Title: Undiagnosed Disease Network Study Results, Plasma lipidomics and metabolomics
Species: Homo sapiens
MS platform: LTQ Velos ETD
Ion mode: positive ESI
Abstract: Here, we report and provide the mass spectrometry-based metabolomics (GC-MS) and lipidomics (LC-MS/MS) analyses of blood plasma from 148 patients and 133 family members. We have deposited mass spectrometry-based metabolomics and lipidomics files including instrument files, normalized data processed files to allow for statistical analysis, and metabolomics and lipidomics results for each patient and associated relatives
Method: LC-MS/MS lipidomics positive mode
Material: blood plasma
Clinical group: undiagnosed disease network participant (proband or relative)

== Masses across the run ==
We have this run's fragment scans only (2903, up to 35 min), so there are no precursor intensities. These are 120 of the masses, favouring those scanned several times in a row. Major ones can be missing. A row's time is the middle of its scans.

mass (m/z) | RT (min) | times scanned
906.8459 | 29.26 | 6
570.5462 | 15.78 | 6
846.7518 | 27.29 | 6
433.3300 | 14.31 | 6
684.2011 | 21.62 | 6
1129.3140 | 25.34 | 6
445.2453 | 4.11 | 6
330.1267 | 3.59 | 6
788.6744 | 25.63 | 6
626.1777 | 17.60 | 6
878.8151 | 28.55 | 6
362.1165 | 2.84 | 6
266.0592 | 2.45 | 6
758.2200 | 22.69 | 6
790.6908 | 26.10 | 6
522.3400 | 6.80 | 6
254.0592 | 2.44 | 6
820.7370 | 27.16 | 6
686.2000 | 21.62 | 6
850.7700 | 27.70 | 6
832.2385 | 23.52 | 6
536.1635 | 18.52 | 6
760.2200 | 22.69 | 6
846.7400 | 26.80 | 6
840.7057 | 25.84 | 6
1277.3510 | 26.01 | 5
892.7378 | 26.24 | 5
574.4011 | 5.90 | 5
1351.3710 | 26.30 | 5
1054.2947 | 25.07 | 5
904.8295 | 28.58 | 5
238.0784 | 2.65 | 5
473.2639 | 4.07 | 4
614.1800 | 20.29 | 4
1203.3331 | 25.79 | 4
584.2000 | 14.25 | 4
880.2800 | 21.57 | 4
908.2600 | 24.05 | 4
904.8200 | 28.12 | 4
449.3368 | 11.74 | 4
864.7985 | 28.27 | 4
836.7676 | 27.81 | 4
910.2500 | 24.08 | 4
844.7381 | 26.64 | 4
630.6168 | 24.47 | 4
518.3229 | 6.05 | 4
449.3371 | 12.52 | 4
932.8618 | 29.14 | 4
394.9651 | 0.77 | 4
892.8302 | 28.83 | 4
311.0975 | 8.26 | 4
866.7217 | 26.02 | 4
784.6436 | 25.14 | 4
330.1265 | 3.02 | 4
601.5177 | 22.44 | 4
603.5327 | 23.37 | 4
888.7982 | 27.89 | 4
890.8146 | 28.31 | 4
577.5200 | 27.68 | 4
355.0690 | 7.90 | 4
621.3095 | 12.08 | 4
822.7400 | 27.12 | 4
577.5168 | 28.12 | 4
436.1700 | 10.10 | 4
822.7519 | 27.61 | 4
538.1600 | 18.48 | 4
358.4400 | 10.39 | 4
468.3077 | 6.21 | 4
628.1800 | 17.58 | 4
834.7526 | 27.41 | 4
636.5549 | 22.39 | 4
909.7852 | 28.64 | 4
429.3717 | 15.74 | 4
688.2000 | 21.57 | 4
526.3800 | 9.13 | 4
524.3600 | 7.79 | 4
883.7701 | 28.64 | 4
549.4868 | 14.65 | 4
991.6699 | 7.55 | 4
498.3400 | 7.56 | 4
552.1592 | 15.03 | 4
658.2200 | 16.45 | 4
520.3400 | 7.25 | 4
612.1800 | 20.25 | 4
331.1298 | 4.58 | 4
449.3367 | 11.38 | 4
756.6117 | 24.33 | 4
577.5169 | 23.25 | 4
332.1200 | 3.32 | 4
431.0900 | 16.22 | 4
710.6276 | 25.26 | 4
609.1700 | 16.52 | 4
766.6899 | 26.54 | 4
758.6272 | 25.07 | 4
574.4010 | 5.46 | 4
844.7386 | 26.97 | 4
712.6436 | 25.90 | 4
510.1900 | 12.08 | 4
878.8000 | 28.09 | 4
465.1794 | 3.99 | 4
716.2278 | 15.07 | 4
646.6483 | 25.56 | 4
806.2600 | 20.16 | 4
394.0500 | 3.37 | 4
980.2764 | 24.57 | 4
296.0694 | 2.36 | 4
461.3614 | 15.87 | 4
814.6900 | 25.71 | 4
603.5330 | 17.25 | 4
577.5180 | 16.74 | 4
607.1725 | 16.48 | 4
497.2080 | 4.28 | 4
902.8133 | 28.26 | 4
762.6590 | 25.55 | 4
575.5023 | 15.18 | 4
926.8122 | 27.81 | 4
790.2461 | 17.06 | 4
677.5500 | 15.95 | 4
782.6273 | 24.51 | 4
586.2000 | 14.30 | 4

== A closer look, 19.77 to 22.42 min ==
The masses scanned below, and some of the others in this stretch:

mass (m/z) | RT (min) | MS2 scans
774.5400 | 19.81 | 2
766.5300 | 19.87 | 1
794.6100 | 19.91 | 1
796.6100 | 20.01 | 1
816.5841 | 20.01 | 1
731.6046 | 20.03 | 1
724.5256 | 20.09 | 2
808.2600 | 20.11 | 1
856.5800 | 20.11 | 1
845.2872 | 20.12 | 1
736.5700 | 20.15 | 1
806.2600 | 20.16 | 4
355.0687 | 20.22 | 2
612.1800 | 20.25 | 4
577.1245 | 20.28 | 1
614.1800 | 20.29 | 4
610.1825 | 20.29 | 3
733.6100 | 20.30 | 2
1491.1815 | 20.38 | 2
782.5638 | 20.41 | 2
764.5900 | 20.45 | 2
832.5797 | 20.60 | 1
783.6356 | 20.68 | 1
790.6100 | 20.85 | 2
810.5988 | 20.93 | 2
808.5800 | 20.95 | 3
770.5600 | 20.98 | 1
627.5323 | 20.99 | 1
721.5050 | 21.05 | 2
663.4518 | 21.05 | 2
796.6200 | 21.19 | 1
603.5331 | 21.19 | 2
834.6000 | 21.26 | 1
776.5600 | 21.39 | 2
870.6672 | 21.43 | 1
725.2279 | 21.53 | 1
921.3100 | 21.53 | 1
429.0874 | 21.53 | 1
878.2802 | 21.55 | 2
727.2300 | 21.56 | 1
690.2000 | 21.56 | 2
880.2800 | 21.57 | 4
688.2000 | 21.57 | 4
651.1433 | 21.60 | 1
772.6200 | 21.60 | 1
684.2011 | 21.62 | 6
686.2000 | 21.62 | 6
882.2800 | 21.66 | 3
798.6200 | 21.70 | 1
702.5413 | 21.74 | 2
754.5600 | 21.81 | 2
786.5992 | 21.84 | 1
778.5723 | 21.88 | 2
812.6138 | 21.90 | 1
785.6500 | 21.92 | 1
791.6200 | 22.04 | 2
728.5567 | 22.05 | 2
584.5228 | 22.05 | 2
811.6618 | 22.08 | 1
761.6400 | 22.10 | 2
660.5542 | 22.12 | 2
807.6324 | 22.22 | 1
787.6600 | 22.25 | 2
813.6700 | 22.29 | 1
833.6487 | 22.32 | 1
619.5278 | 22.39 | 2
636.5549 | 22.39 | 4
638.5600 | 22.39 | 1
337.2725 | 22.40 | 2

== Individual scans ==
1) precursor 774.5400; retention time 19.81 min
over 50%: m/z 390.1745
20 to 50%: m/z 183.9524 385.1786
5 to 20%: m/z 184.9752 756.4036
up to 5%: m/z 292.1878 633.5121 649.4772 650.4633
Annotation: Ion formula C45H77NO7P+; adduct and structure open. This scan alone may not settle the call. Estimated probability 0.97.

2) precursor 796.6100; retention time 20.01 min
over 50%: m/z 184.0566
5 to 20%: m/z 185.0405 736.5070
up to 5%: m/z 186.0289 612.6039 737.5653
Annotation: Ion formula probably C46H85NO7P+. The selected precursor is its M+2 isotope peak.

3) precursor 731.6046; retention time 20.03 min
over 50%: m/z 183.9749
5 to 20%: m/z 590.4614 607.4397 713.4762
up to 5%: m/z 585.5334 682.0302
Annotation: Ion formula probably C41H84N2O6P+.

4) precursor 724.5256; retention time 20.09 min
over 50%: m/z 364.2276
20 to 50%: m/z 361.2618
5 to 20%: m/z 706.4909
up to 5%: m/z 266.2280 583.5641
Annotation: Ion formula probably C41H75NO7P+. This scan alone may not settle the call. Estimated probability 0.74.
Annotated peaks:
- m/z 361.2618 C22H35NO3+•
- m/z 364.2276 C24H30NO2+
- m/z 706.4909 C41H71O7P+•

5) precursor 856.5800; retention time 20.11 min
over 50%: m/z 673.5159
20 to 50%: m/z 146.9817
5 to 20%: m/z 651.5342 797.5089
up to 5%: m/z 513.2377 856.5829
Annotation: A weak lead: PC 40:6, C48H84NO8P, [M+Na]+. Estimated probability 0.61.
Annotated peaks:
- m/z 146.9817 C2H5NaO4P+
- m/z 513.2377 C27H39NaO6P+
- m/z 797.5089 C45H75NaO8P+ (C3H9N lost)
- m/z 856.5829 precursor

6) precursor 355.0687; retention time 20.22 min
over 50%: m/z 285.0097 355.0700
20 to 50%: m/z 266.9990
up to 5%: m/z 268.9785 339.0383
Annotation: Likely siloxane background ion. Estimated probability 0.95.

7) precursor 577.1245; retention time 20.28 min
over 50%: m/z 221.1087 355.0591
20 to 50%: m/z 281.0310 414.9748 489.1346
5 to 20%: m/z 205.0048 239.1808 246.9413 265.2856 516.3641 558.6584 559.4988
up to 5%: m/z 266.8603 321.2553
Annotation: Likely siloxane background ion. This scan alone may not settle the call. Estimated probability 0.93.

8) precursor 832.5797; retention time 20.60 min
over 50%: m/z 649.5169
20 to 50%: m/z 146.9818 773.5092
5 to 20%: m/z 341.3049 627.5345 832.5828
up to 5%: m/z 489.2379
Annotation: A weak lead: PC 38:4, C46H84NO8P, [M+Na]+. Estimated probability 0.50.
Annotated peaks:
- m/z 146.9818 C2H5NaO4P+
- m/z 341.3049 C21H41O3+
- m/z 489.2379 C25H39NaO6P+
- m/z 773.5092 C43H75NaO8P+ (C3H9N lost)
- m/z 832.5828 precursor

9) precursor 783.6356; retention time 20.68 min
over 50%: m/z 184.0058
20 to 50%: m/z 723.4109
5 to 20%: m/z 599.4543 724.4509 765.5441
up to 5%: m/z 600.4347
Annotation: Ion formula C45H88N2O6P+; adduct and structure open. This scan alone may not settle the call.

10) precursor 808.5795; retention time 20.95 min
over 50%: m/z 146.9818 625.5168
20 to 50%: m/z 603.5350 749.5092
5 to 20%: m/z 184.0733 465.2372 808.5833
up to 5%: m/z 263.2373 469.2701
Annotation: Ion formula probably C44H84NNaO8P+. Estimated probability 0.64.
Annotated peaks:
- m/z 146.9818 C2H5NaO4P+
- m/z 465.2372 C23H39NaO6P+
- m/z 603.5350 C39H71O4+
- m/z 749.5092 C41H75NaO8P+ (C3H9N lost)
- m/z 808.5833 precursor

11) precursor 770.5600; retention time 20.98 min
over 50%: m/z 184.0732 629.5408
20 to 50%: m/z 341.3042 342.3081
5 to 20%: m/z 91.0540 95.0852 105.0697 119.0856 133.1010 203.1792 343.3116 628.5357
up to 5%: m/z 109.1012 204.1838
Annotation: Losses from the precursor: C2H8NO4P to 629.5408. Fragments with one fitting formula: 133.1010 C10H13+, 119.0856 C9H11+, 105.0697 C8H9+, 95.0852 C7H11+, 91.0540 C7H7+.

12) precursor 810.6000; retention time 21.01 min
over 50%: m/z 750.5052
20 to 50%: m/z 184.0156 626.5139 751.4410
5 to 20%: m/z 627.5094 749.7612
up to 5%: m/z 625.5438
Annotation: Ion formula probably C46H85NO8P+. This scan alone may not settle the call. Much of the strong signal is not assigned to this ion.

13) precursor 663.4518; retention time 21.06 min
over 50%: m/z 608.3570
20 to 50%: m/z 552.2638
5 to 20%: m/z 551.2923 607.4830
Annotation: Ion formula C42H64O4P+; adduct and structure open. This scan alone may not settle the call. Much of the strong signal is not assigned to this ion.

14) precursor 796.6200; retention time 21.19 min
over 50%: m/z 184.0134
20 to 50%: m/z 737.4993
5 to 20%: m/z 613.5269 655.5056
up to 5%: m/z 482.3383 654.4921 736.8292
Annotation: Ion formula probably C46H87NO7P+. Estimated probability 0.61.
Annotated peaks:
- m/z 655.5056 C38H72O6P+

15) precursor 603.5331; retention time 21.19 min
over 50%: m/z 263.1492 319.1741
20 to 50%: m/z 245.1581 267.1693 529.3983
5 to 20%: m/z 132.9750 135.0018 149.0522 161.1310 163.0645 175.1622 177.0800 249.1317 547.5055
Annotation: Ion formula probably C39H71O4+. Much of the strong signal is not assigned to this ion.

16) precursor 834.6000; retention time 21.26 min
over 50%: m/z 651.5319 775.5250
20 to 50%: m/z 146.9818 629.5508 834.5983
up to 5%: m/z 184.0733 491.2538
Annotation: Ion formula probably C46H86NNaO8P+. Estimated probability 0.59. Class: Glycerophospholipids.
Annotated peaks:
- m/z 146.9818 C2H5NaO4P+
- m/z 629.5508 C41H73O4+
- m/z 775.5250 C43H77NaO8P+ (C3H9N lost)
- m/z 834.5983 precursor

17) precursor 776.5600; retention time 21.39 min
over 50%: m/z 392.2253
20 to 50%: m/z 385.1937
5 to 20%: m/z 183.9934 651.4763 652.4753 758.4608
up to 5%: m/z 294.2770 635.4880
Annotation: Ion formula C45H79NO7P+; adduct and structure open. This scan alone may not settle the call. Estimated probability 0.97.
Annotated peaks:
- m/z 651.4763 C38H68O6P+

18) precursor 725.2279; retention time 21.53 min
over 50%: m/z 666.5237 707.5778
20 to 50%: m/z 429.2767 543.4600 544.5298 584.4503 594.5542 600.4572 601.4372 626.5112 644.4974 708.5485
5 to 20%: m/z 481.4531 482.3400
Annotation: Ion formula probably C33H41O18+. Much of the strong signal is not assigned to this ion.

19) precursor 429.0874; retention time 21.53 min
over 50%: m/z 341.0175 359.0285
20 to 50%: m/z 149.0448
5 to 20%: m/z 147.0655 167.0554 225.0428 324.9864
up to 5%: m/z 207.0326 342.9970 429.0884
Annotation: Likely siloxane background ion. Estimated probability 0.95.

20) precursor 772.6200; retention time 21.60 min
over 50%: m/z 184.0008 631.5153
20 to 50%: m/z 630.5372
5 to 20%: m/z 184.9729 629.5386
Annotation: Probably PC O-36:2, C44H86NO7P, as [M+H]+. This scan alone may not settle the call. Estimated probability 0.90.
Annotated peaks:
- m/z 184.0008 C3H7NO6P+

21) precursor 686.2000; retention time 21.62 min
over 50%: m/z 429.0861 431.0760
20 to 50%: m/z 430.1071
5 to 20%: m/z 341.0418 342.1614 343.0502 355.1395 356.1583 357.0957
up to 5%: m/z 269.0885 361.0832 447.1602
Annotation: Likely siloxane background ion. This scan alone may not settle the call. Estimated probability 0.93.

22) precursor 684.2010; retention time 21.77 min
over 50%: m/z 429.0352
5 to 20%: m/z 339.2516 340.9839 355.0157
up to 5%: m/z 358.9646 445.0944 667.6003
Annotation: Likely siloxane background ion. This scan alone may not settle the call. Estimated probability 0.93.

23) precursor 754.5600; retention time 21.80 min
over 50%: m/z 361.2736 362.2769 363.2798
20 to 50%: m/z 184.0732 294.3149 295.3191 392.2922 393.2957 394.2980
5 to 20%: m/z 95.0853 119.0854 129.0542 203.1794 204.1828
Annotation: Fragments with one fitting formula: 119.0854 C9H11+, 95.0853 C7H11+.

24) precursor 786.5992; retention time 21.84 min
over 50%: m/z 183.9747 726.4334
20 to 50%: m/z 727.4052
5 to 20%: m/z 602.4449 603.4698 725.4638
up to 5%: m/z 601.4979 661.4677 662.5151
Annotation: Ion formula probably C44H85NO8P+. Much of the strong signal is not assigned to this ion.

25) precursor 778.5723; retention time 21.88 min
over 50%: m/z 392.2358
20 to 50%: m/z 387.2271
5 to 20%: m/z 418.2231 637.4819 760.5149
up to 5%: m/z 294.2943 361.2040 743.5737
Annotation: Ion formula C45H81NO7P+; adduct and structure open. Estimated probability 0.98. Class: Glycerophospholipids. This scan alone may not settle the call.

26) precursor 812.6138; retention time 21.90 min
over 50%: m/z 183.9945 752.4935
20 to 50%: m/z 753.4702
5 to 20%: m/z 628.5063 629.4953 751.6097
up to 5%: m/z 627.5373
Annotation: Ion formula probably C46H87NO8P+. This scan alone may not settle the call. Much of the strong signal is not assigned to this ion.

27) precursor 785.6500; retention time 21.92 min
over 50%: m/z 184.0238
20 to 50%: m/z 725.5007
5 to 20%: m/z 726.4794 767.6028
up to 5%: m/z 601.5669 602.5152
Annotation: Ion formula probably C45H90N2O6P+.

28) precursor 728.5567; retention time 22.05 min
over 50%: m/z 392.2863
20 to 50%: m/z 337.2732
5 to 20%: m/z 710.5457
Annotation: Ion formula probably C41H79NO7P+. This scan alone may not settle the call.

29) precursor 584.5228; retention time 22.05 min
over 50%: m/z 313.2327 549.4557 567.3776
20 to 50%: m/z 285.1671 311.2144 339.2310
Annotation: Ion formula C35H70NO5+; adduct and structure open. This scan alone may not settle the call. Much of the strong signal is not assigned to this ion.

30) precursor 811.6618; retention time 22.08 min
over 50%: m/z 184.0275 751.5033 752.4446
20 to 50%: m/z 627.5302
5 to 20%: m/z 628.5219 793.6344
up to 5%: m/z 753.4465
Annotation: Ion formula probably C45H93N2NaO6P+. This scan alone may not settle the call. Much of the strong signal is not assigned to this ion.

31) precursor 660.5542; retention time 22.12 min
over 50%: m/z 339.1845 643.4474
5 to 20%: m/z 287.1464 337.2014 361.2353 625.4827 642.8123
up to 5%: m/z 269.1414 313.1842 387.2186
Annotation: Ion formula C41H74NO5+; adduct and structure open. This scan alone may not settle the call. Much of the strong signal is not assigned to this ion.

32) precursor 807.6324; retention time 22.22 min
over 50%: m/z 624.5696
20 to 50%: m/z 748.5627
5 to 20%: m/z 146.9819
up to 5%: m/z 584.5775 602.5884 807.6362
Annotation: A weak lead: SM 40:2;O2, C45H89N2O6P, [M+Na]+. Estimated probability 0.51.
Annotated peaks:
- m/z 146.9819 C2H5NaO4P+
- m/z 748.5627 C42H80NNaO6P+ (C3H9N lost)
- m/z 807.6362 precursor

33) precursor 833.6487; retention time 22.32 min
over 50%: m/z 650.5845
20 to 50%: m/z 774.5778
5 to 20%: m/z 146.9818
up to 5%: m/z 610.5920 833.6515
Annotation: Probably SM 42:3;O2, C47H91N2O6P, as [M+Na]+. Estimated probability 0.82.
Annotated peaks:
- m/z 146.9818 C2H5NaO4P+
- m/z 774.5778 C44H82NNaO6P+ (C3H9N lost)
- m/z 833.6515 precursor

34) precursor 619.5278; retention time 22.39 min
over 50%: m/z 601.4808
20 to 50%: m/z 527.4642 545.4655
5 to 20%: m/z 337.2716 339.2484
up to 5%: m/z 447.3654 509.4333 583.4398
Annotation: Ion formula C39H71O5+; adduct and structure open. This scan alone may not settle the call. Much of the strong signal is not assigned to this ion.

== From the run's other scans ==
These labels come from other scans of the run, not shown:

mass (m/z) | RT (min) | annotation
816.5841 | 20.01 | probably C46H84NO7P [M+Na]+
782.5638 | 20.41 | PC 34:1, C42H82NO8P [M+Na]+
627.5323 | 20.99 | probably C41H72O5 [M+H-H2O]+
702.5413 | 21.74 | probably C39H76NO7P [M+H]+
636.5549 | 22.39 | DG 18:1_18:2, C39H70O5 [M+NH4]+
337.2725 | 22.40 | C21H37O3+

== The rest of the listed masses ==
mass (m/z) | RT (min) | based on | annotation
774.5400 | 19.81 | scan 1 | probably C45H77NO7P+
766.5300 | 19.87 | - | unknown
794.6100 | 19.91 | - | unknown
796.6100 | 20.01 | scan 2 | perhaps an isotope peak of C46H85NO7P+
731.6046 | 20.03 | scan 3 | tentatively C41H84N2O6P+
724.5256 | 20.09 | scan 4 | tentatively C41H75NO7P+
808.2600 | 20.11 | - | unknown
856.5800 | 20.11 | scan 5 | tentatively PC 40:6, C48H84NO8P [M+Na]+
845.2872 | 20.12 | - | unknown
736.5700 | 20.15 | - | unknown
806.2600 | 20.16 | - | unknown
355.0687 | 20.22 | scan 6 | probably a siloxane background ion
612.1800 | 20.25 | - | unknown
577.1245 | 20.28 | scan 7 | probably a siloxane background ion
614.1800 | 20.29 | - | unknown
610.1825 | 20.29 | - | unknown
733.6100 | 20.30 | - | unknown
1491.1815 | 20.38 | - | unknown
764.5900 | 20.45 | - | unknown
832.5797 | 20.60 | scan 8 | tentatively PC 38:4, C46H84NO8P [M+Na]+
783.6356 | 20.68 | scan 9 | probably C45H88N2O6P+
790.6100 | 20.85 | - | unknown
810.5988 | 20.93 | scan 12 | tentatively C46H85NO8P+ (the spectrum may be mixed)
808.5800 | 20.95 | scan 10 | tentatively C44H84NNaO8P+
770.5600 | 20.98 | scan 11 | unknown
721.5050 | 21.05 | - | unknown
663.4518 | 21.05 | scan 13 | probably C42H64O4P+ (the spectrum may be mixed)
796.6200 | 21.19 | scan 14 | tentatively C46H87NO7P+
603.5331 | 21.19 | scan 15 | tentatively C39H71O4+ (the spectrum may be mixed)
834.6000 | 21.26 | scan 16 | tentatively C46H86NNaO8P+
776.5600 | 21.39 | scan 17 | probably C45H79NO7P+
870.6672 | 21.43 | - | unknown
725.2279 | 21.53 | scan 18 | tentatively C33H41O18+ (the spectrum may be mixed)
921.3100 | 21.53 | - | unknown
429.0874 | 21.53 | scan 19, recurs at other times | probably a siloxane background ion (perhaps background, or a peak's tail)
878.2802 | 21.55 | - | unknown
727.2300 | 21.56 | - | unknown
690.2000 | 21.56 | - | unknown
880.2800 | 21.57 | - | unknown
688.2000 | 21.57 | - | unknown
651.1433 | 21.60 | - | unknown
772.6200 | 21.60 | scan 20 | likely PC O-36:2, C44H86NO7P [M+H]+
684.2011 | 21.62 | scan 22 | probably a siloxane background ion
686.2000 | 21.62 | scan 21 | probably a siloxane background ion
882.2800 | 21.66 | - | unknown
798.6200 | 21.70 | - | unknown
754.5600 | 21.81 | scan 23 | unknown
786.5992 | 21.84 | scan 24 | tentatively C44H85NO8P+ (the spectrum may be mixed)
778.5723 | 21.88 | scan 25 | probably C45H81NO7P+
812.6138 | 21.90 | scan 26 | tentatively C46H87NO8P+ (the spectrum may be mixed)
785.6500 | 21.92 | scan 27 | tentatively C45H90N2O6P+
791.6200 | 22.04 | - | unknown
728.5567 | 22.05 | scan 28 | tentatively C41H79NO7P+
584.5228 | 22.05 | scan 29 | probably C35H70NO5+ (the spectrum may be mixed)
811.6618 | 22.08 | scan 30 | tentatively C45H93N2NaO6P+ (the spectrum may be mixed)
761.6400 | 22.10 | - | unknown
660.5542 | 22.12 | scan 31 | probably C41H74NO5+ (the spectrum may be mixed)
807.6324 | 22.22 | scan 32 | tentatively SM 40:2;O2, C45H89N2O6P [M+Na]+
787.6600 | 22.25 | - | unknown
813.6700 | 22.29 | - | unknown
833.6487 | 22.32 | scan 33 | likely SM 42:3;O2, C47H91N2O6P [M+Na]+
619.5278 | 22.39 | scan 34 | probably C39H71O5+ (the spectrum may be mixed)
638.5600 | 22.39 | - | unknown